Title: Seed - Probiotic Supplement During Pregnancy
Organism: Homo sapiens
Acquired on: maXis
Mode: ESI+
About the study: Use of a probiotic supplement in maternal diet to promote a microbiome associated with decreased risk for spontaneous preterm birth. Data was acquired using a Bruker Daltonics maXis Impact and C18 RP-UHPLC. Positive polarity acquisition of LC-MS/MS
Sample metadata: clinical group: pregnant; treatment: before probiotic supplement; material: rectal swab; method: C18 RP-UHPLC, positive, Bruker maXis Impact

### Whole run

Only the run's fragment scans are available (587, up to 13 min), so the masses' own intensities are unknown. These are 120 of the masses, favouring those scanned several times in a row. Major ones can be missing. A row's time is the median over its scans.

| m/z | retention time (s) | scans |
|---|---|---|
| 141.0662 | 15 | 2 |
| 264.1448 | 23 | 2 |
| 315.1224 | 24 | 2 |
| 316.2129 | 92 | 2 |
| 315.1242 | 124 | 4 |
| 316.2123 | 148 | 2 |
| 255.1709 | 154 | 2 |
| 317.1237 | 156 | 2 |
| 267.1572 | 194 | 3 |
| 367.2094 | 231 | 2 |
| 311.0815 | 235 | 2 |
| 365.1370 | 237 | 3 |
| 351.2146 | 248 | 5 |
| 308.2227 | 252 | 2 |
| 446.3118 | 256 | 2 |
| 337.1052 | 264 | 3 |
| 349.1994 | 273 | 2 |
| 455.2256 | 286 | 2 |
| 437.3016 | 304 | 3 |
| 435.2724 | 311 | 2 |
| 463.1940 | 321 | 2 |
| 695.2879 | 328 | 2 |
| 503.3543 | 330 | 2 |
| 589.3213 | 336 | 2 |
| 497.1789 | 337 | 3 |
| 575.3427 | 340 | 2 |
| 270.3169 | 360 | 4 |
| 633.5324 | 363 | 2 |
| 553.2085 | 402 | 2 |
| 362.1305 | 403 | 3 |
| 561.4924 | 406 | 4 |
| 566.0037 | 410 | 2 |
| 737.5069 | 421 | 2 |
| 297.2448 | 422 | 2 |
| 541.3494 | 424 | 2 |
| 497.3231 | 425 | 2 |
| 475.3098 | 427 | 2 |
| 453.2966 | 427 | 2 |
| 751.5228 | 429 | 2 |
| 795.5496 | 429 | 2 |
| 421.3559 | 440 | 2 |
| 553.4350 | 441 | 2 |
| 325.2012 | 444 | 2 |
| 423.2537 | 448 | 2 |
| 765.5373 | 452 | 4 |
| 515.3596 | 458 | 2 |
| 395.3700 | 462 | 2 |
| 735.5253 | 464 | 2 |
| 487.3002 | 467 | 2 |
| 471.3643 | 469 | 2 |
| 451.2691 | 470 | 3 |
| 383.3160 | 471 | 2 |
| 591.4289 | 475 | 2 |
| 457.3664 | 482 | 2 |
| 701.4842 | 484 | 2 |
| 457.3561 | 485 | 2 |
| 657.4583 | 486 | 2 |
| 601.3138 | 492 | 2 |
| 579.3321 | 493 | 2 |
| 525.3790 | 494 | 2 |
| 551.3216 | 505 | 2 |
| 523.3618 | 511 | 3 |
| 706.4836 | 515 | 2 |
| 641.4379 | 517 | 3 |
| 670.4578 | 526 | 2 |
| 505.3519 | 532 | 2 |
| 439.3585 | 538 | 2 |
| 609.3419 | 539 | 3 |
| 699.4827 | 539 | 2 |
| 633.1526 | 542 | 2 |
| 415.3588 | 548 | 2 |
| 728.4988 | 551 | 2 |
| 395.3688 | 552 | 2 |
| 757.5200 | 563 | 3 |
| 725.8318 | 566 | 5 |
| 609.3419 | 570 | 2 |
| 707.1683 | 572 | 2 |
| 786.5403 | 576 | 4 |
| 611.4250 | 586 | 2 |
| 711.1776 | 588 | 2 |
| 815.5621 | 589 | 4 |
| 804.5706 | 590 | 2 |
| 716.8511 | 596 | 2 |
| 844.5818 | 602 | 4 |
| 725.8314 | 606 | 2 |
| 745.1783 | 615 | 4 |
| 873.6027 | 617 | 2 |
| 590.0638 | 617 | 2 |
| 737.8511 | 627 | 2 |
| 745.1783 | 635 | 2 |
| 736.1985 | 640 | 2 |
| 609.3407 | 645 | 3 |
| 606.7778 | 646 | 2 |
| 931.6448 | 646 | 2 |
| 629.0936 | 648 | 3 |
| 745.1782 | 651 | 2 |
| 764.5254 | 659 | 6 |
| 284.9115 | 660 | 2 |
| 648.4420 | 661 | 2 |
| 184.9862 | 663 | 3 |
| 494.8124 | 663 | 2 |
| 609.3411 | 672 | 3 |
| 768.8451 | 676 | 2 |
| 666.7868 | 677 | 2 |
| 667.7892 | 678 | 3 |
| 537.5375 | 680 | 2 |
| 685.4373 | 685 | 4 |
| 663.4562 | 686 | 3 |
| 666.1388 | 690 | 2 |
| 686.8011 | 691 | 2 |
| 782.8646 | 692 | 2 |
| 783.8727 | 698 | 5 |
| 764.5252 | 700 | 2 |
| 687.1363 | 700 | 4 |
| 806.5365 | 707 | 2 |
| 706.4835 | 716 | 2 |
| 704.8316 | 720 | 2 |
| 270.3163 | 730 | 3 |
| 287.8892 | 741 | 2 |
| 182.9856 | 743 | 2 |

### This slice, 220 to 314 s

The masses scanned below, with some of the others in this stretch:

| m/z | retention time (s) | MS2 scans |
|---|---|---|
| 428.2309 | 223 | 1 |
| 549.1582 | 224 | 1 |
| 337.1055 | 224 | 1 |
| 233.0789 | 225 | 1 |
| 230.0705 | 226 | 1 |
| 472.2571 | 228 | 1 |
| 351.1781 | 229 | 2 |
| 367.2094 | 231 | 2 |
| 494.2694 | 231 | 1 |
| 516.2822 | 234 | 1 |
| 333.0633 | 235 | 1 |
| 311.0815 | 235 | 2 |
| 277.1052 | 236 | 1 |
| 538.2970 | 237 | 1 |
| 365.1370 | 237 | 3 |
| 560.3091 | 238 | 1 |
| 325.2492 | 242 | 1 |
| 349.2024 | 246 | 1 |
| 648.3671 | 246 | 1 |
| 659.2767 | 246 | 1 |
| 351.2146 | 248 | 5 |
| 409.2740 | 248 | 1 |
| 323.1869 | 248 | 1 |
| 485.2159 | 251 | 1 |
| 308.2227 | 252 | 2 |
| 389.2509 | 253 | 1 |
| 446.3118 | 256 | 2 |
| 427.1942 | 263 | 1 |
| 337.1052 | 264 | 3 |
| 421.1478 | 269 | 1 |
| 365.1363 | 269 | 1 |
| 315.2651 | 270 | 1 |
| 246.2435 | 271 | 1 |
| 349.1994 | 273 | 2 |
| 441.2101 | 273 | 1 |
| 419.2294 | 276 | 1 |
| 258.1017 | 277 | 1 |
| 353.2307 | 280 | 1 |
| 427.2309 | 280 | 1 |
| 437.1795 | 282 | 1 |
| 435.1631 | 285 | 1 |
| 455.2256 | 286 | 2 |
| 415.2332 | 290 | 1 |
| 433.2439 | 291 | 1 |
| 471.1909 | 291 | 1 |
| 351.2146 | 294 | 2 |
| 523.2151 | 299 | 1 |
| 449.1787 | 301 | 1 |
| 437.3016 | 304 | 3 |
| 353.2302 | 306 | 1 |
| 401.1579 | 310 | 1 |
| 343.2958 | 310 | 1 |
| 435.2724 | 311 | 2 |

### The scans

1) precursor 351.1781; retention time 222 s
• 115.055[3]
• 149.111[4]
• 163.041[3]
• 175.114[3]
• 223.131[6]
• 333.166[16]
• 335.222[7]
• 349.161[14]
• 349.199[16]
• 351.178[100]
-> Ion formula probably C17H28NaO6+. This scan alone may not settle the call.

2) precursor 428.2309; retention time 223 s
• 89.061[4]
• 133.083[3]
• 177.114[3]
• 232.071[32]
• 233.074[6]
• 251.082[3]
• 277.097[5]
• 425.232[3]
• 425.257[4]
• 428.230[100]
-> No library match. Formula: undetermined. By mass alone: 89.061 C4H9O2+.

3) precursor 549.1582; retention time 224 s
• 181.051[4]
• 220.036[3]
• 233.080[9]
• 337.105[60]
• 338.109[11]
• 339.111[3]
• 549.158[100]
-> [M+Na]+ of C24H30O13; a weak lead is COc1cc(C(=O)OCC2OC(Oc3cc(OC)c(OC)c(OC)c3)C(O)C(O)C2O)cc(OC)c1O or something close to it. This ion alone may not settle the call.
Peak assignments: m/z 181.051 C9H9O4+; m/z 337.105 C18H18NaO5+; m/z 549.158 C24H30NaO13+ (precursor)

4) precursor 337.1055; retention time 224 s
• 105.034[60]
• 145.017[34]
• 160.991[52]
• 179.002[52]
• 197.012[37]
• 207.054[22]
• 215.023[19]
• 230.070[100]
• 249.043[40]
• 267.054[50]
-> Ion formula probably C18H18NaO5+. This spectrum alone may not be enough to confirm it. Some main peaks are unassigned, so the spectrum may be mixed.

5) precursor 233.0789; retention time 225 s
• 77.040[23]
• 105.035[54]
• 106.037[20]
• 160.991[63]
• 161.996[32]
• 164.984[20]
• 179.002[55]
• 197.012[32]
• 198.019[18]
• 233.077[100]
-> The ion is C11H14NaO4+. Some main peaks are unassigned, so the spectrum may be mixed.

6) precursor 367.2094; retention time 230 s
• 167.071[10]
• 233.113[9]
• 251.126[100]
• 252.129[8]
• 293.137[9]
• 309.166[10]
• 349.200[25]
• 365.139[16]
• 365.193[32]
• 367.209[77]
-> Ion formula probably C18H32NaO6+.
Peak assignments: m/z 167.071 C9H11O3+; m/z 233.113 C12H18NaO3+; m/z 251.126 C12H20NaO4+; m/z 293.137 C14H22NaO5+; m/z 309.166 C15H26NaO5+; m/z 349.200 C18H30NaO5+; m/z 367.209 C18H32NaO6+ (precursor)

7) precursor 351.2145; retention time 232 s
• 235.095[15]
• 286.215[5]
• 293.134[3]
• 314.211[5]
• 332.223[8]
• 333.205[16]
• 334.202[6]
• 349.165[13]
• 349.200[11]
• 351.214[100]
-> C18H32NaO5+; most likely C18H32O5 as [M+Na]+. No structure assigned. This scan alone may not settle the call.
Peak assignments: m/z 235.095 C11H16NaO4+; m/z 293.134 C14H22NaO5+; m/z 333.205 C18H30NaO4+; m/z 351.214 C18H32NaO5+ (precursor)

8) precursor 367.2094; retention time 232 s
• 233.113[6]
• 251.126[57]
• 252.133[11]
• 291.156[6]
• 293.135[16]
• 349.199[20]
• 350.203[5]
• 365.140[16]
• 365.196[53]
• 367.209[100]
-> Ion formula probably C18H32NaO6+.
Peak assignments: m/z 233.113 C12H18NaO3+; m/z 251.126 C12H20NaO4+; m/z 291.156 C15H24NaO4+; m/z 293.135 C14H22NaO5+; m/z 349.199 C18H30NaO5+; m/z 367.209 C18H32NaO6+ (precursor)

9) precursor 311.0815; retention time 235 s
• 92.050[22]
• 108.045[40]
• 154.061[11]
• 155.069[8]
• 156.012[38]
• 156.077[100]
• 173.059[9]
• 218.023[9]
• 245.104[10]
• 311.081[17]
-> Likely Sulfadimethoxine, COc1cc(NS(=O)(=O)c2ccc(N)cc2)nc(OC)n1 (C12H14N4O4S, [M+H]+). Likely class: Benzene and substituted derivatives.
Peak assignments: m/z 92.050 C6H6N+ (piece *c1ccc(N)cc1); m/z 108.045 C6H6NO+; m/z 154.061 C6H8N3O2+ (piece *Nc1cc(OC)nc(OC)n1); m/z 156.012 C6H6NO2S+ (piece *S(=O)(=O)c1ccc(N)cc1); m/z 156.077 C6H10N3O2+ (piece *Nc1cc(OC)nc(OC)n1); m/z 218.023 C6H8N3O4S+ (piece *S(=O)(=O)Nc1cc(OC)nc(OC)n1); m/z 245.104 C12H13N4O2+; m/z 311.081 C12H15N4O4S+ (precursor)
Chance of each structure for C12H14N4O4S [M+H]+: Sulfadimethoxine, COc1cc(NS(=O)(=O)c2ccc(N)cc2)nc(OC)n1, p=79%; sulphamoprine, COc1cc(OC)nc(NS(=O)(=O)c2ccc(N)cc2)n1, p=9%; Sulfadoxine, COc1ncnc(NS(=O)(=O)c2ccc(N)cc2)c1OC, p=5%; other, p=7%

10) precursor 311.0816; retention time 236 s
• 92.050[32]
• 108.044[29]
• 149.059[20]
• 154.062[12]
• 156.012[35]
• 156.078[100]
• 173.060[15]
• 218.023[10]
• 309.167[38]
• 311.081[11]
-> Likely Sulfadimethoxine, COc1cc(NS(=O)(=O)c2ccc(N)cc2)nc(OC)n1 (C12H14N4O4S, [M+H]+). Likely class: Benzene and substituted derivatives.
Peak assignments: m/z 92.050 C6H6N+ (piece *c1ccc(N)cc1); m/z 108.044 C6H6NO+; m/z 149.059 C9H9O2+; m/z 154.062 C6H8N3O2+ (piece *Nc1cc(OC)nc(OC)n1); m/z 156.012 C6H6NO2S+ (piece *S(=O)(=O)c1ccc(N)cc1); m/z 156.078 C6H10N3O2+ (piece *Nc1cc(OC)nc(OC)n1); m/z 218.023 C6H8N3O4S+ (piece *S(=O)(=O)Nc1cc(OC)nc(OC)n1); m/z 311.081 C12H15N4O4S+ (precursor)
Chance of each structure for C12H14N4O4S [M+H]+: Sulfadimethoxine, COc1cc(NS(=O)(=O)c2ccc(N)cc2)nc(OC)n1, p=75%; sulphamoprine, COc1cc(OC)nc(NS(=O)(=O)c2ccc(N)cc2)n1, p=9%; Sulfadoxine, COc1ncnc(NS(=O)(=O)c2ccc(N)cc2)c1OC, p=5%; other, p=11%

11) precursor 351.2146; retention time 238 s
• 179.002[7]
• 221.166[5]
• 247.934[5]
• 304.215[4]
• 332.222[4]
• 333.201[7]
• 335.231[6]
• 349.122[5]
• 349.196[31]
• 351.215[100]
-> Ion formula probably C18H32NaO5+. This scan alone may not settle the call.

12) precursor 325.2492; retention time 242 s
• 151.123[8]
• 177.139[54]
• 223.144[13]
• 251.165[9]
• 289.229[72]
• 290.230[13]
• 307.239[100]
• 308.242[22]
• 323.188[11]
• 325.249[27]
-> C18H33N2O3+; most likely C18H32N2O3 as [M+H]+. No structure assigned.
Peak assignments: m/z 151.123 C9H15N2+; m/z 177.139 C11H17N2+; m/z 223.144 C12H19N2O2+; m/z 251.165 C15H23O3+; m/z 289.229 C18H29N2O+; m/z 307.239 C18H31N2O2+; m/z 325.249 C18H33N2O3+ (precursor)

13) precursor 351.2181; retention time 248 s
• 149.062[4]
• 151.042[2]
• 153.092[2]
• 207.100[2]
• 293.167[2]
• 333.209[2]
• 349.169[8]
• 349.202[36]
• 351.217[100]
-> C18H32NaO5+; most likely C18H32O5 as [M+Na]+. No structure assigned.

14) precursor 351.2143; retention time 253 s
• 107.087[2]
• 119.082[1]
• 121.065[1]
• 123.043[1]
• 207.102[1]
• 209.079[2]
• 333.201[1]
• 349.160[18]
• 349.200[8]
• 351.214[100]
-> Ion formula probably C18H32NaO5+.

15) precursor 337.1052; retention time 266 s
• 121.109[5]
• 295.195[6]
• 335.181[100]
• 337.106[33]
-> The ion is C18H18NaO5+. This ion alone may not settle the call. Some main peaks are unassigned, so the spectrum may be mixed.

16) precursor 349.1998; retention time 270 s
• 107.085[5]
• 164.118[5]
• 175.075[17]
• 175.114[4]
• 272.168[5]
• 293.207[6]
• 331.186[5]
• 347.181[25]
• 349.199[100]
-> Ion formula probably C18H30NaO5+. This ion alone may not settle the call.
Peak assignments: m/z 175.114 C12H15O+; m/z 293.207 C16H30NaO3+; m/z 331.186 C18H28NaO4+; m/z 349.199 C18H30NaO5+ (precursor)

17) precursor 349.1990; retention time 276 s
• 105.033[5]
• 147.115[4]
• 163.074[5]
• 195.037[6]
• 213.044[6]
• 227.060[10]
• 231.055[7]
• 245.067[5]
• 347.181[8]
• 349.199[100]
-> The ion is C18H30NaO5+. This ion alone may not settle the call.

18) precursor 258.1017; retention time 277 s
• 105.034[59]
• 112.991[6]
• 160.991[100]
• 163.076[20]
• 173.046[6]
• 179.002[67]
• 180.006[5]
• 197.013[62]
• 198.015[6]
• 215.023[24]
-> Reads as metal adduct ion.

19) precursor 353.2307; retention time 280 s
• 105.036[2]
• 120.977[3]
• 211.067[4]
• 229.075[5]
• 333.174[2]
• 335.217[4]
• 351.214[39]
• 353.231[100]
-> Ion formula probably C18H34NaO5+. This scan alone may not settle the call.

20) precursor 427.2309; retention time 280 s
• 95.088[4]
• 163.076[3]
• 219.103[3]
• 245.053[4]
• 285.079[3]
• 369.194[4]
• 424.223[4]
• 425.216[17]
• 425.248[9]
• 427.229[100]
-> The ion is C20H36NaO8+. This scan alone may not settle the call.

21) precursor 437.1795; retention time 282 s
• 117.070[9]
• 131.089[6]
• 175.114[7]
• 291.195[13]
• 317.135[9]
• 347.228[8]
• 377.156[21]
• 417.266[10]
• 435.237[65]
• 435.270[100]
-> Ion formula probably C20H30NaO9+. This scan alone may not settle the call. Some main peaks are unassigned, so the spectrum may be mixed.

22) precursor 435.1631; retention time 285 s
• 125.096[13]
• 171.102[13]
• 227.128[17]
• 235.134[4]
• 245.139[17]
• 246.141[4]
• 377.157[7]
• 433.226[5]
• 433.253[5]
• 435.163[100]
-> Ion formula probably C20H28NaO9+. This scan alone may not settle the call.
Peak assignments: m/z 171.102 C9H15O3+; m/z 235.134 C14H19O3+; m/z 435.163 C20H28NaO9+ (precursor)

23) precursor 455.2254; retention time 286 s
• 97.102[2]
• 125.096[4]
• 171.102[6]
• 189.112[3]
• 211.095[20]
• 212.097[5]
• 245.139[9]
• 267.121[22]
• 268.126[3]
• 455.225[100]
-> Ion formula probably C21H36NaO9+.
Peak assignments: m/z 97.102 C7H13+; m/z 125.096 C8H13O+; m/z 171.102 C9H15O3+; m/z 189.112 C9H17O4+; m/z 455.225 C21H36NaO9+ (precursor)

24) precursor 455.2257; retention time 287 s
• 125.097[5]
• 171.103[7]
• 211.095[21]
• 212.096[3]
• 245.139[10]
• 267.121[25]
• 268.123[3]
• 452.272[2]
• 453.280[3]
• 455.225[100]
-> Ion formula probably C21H36NaO9+.
Peak assignments: m/z 125.097 C8H13O+; m/z 171.103 C9H15O3+; m/z 455.225 C21H36NaO9+ (precursor)

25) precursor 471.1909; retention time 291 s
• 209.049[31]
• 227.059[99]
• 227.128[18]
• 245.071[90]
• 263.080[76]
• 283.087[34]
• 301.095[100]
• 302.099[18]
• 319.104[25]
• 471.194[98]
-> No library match. Formula: undetermined.

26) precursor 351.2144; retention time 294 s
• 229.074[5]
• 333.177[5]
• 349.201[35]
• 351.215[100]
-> Ion formula probably C18H32NaO5+. This scan alone may not settle the call.

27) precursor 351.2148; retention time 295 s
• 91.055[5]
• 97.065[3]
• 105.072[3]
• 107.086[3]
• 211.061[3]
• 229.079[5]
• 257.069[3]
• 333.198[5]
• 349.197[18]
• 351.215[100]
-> Ion formula probably C18H32NaO5+. This scan alone may not settle the call.

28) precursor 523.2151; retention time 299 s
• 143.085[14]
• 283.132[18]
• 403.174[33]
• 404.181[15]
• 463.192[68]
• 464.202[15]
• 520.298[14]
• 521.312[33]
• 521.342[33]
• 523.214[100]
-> C24H36NaO11+; most likely C24H36O11 as [M+Na]+. No structure assigned.
Peak assignments: m/z 463.192 C22H32NaO9+; m/z 523.214 C24H36NaO11+ (precursor)

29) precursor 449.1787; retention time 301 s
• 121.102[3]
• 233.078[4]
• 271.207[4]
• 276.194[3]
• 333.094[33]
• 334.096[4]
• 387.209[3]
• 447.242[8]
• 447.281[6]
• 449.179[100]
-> Ion formula probably C21H30NaO9+. This scan alone may not settle the call.
Peak assignments: m/z 121.102 C9H13+; m/z 233.078 C11H14NaO4+; m/z 333.094 C15H18NaO7+; m/z 449.179 C21H30NaO9+ (precursor)

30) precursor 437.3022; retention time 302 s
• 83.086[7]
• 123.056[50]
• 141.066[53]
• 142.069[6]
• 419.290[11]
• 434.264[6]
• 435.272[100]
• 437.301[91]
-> Ion formula probably C24H41N2O5+. This scan alone may not settle the call.
Peak assignments: m/z 83.086 C6H11+; m/z 123.056 C6H7N2O+; m/z 141.066 C6H9N2O2+; m/z 419.290 C24H39N2O4+; m/z 437.301 C24H41N2O5+ (precursor)

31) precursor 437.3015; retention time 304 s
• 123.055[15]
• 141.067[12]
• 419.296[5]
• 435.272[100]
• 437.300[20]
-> Ion formula probably C24H41N2O5+. This scan alone may not settle the call. Some main peaks are unassigned, so the spectrum may be mixed.

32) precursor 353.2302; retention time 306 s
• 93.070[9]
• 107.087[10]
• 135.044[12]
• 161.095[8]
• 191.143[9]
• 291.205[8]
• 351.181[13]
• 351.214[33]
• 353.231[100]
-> Ion formula probably C18H34NaO5+. This scan alone may not settle the call.

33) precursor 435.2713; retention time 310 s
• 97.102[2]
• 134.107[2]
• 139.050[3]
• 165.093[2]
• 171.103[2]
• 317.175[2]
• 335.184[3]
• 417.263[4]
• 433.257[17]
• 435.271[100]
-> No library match. Candidate ion formulas, none certain: C20H39N2O8+ 0.62; C23H40NaO6+ 0.24. Top candidate: [M+H]+ of C20H38N2O8. If C20H39N2O8+: fragments: 417.263 C20H37N2O7+, 317.175 C19H25O4+, 171.103 C9H15O3+, 165.093 C10H13O2+, 139.050 C6H7N2O2+, 97.102 C7H13+. Neutral losses: H2O to 417.263.

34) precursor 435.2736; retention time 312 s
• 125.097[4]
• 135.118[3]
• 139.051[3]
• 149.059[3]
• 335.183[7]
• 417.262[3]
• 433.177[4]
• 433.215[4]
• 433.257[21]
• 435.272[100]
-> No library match. Candidate ion formulas, none certain: C20H39N2O8+ 0.21; C23H40NaO6+ 0.13. Neutral losses: H2O to 417.262. By mass alone: 135.118 C10H15+.

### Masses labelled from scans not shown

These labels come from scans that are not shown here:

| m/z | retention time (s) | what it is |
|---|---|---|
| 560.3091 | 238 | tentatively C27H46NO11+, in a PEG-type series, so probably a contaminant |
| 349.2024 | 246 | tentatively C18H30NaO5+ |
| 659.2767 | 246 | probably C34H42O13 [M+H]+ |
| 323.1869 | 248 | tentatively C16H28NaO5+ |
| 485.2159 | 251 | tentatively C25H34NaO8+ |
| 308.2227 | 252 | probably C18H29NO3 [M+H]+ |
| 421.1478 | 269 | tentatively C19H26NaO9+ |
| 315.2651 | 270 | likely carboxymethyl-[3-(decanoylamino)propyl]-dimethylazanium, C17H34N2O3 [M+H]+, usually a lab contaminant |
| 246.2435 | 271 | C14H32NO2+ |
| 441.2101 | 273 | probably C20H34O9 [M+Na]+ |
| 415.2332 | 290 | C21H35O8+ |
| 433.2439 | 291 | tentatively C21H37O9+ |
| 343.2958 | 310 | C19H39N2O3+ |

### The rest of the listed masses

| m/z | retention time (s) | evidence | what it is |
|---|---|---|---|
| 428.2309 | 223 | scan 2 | unlabelled |
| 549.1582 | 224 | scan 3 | tentatively COc1cc(C(=O)OCC2OC(Oc3cc(OC)c(OC)c(OC)c3)C(O)C(O)C2O)cc(OC)c1O or an isomer, C24H30O13 [M+Na]+ |
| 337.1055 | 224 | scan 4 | tentatively C18H18NaO5+ (the spectrum may be mixed) |
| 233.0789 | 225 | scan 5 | probably C11H14NaO4+ (the spectrum may be mixed) |
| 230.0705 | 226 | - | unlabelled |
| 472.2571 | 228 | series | likely an ethoxylated polymer, one of a series with steps of C2H4O |
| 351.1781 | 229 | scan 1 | tentatively C17H28NaO6+ |
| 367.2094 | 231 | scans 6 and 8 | tentatively C18H32NaO6+ |
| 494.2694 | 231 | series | likely an ethoxylated polymer, one of a series with steps of C2H4O |
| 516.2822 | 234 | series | likely an ethoxylated polymer, one of a series with steps of C2H4O |
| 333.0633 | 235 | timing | probably [M+Na]+ of the molecule that gives 311.0815 (likely Sulfadimethoxine), often an added standard |
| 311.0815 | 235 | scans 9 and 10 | likely Sulfadimethoxine, C12H14N4O4S [M+H]+, often an added standard |
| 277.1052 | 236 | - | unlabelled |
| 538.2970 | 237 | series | likely an ethoxylated polymer, one of a series with steps of C2H4O |
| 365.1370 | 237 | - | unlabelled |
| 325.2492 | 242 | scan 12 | probably C18H32N2O3 [M+H]+ |
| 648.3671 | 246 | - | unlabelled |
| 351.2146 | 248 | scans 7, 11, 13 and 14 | probably C18H32O5 [M+Na]+ |
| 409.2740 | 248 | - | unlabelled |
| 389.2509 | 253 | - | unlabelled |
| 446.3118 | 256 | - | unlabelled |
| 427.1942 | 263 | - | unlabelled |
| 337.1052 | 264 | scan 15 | probably C18H18NaO5+ (the spectrum may be mixed) |
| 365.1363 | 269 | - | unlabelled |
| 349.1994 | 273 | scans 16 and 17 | tentatively C18H30NaO5+ |
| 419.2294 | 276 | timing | probably [M+H]+ of the molecule that gives 441.2101 (C20H34O9) |
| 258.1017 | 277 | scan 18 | probably a metal adduct ion |
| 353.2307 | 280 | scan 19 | tentatively C18H34NaO5+ |
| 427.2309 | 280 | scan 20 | probably C20H36NaO8+ |
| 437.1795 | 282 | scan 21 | tentatively C20H30NaO9+ (the spectrum may be mixed) |
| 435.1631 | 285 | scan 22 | tentatively C20H28NaO9+ |
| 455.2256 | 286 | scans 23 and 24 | tentatively C21H36NaO9+ |
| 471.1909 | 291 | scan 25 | unlabelled |
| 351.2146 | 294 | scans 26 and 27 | tentatively C18H32NaO5+ |
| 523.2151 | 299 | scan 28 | probably C24H36O11 [M+Na]+ |
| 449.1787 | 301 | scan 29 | tentatively C21H30NaO9+ |
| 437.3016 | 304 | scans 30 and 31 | tentatively C24H41N2O5+ |
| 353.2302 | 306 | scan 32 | tentatively C18H34NaO5+ |
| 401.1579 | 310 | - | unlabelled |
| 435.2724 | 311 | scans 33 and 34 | unlabelled |

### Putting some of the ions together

- At 235 s, 2 masses probably come from one molecule, likely Sulfadimethoxine (C12H14N4O4S), often an added standard: 311.0815 [M+H]+ and 333.0633 [M+Na]+.
- At 273 s, 2 masses probably come from one molecule, C20H34O9: 441.2101 [M+Na]+ and 419.2294 [M+H]+.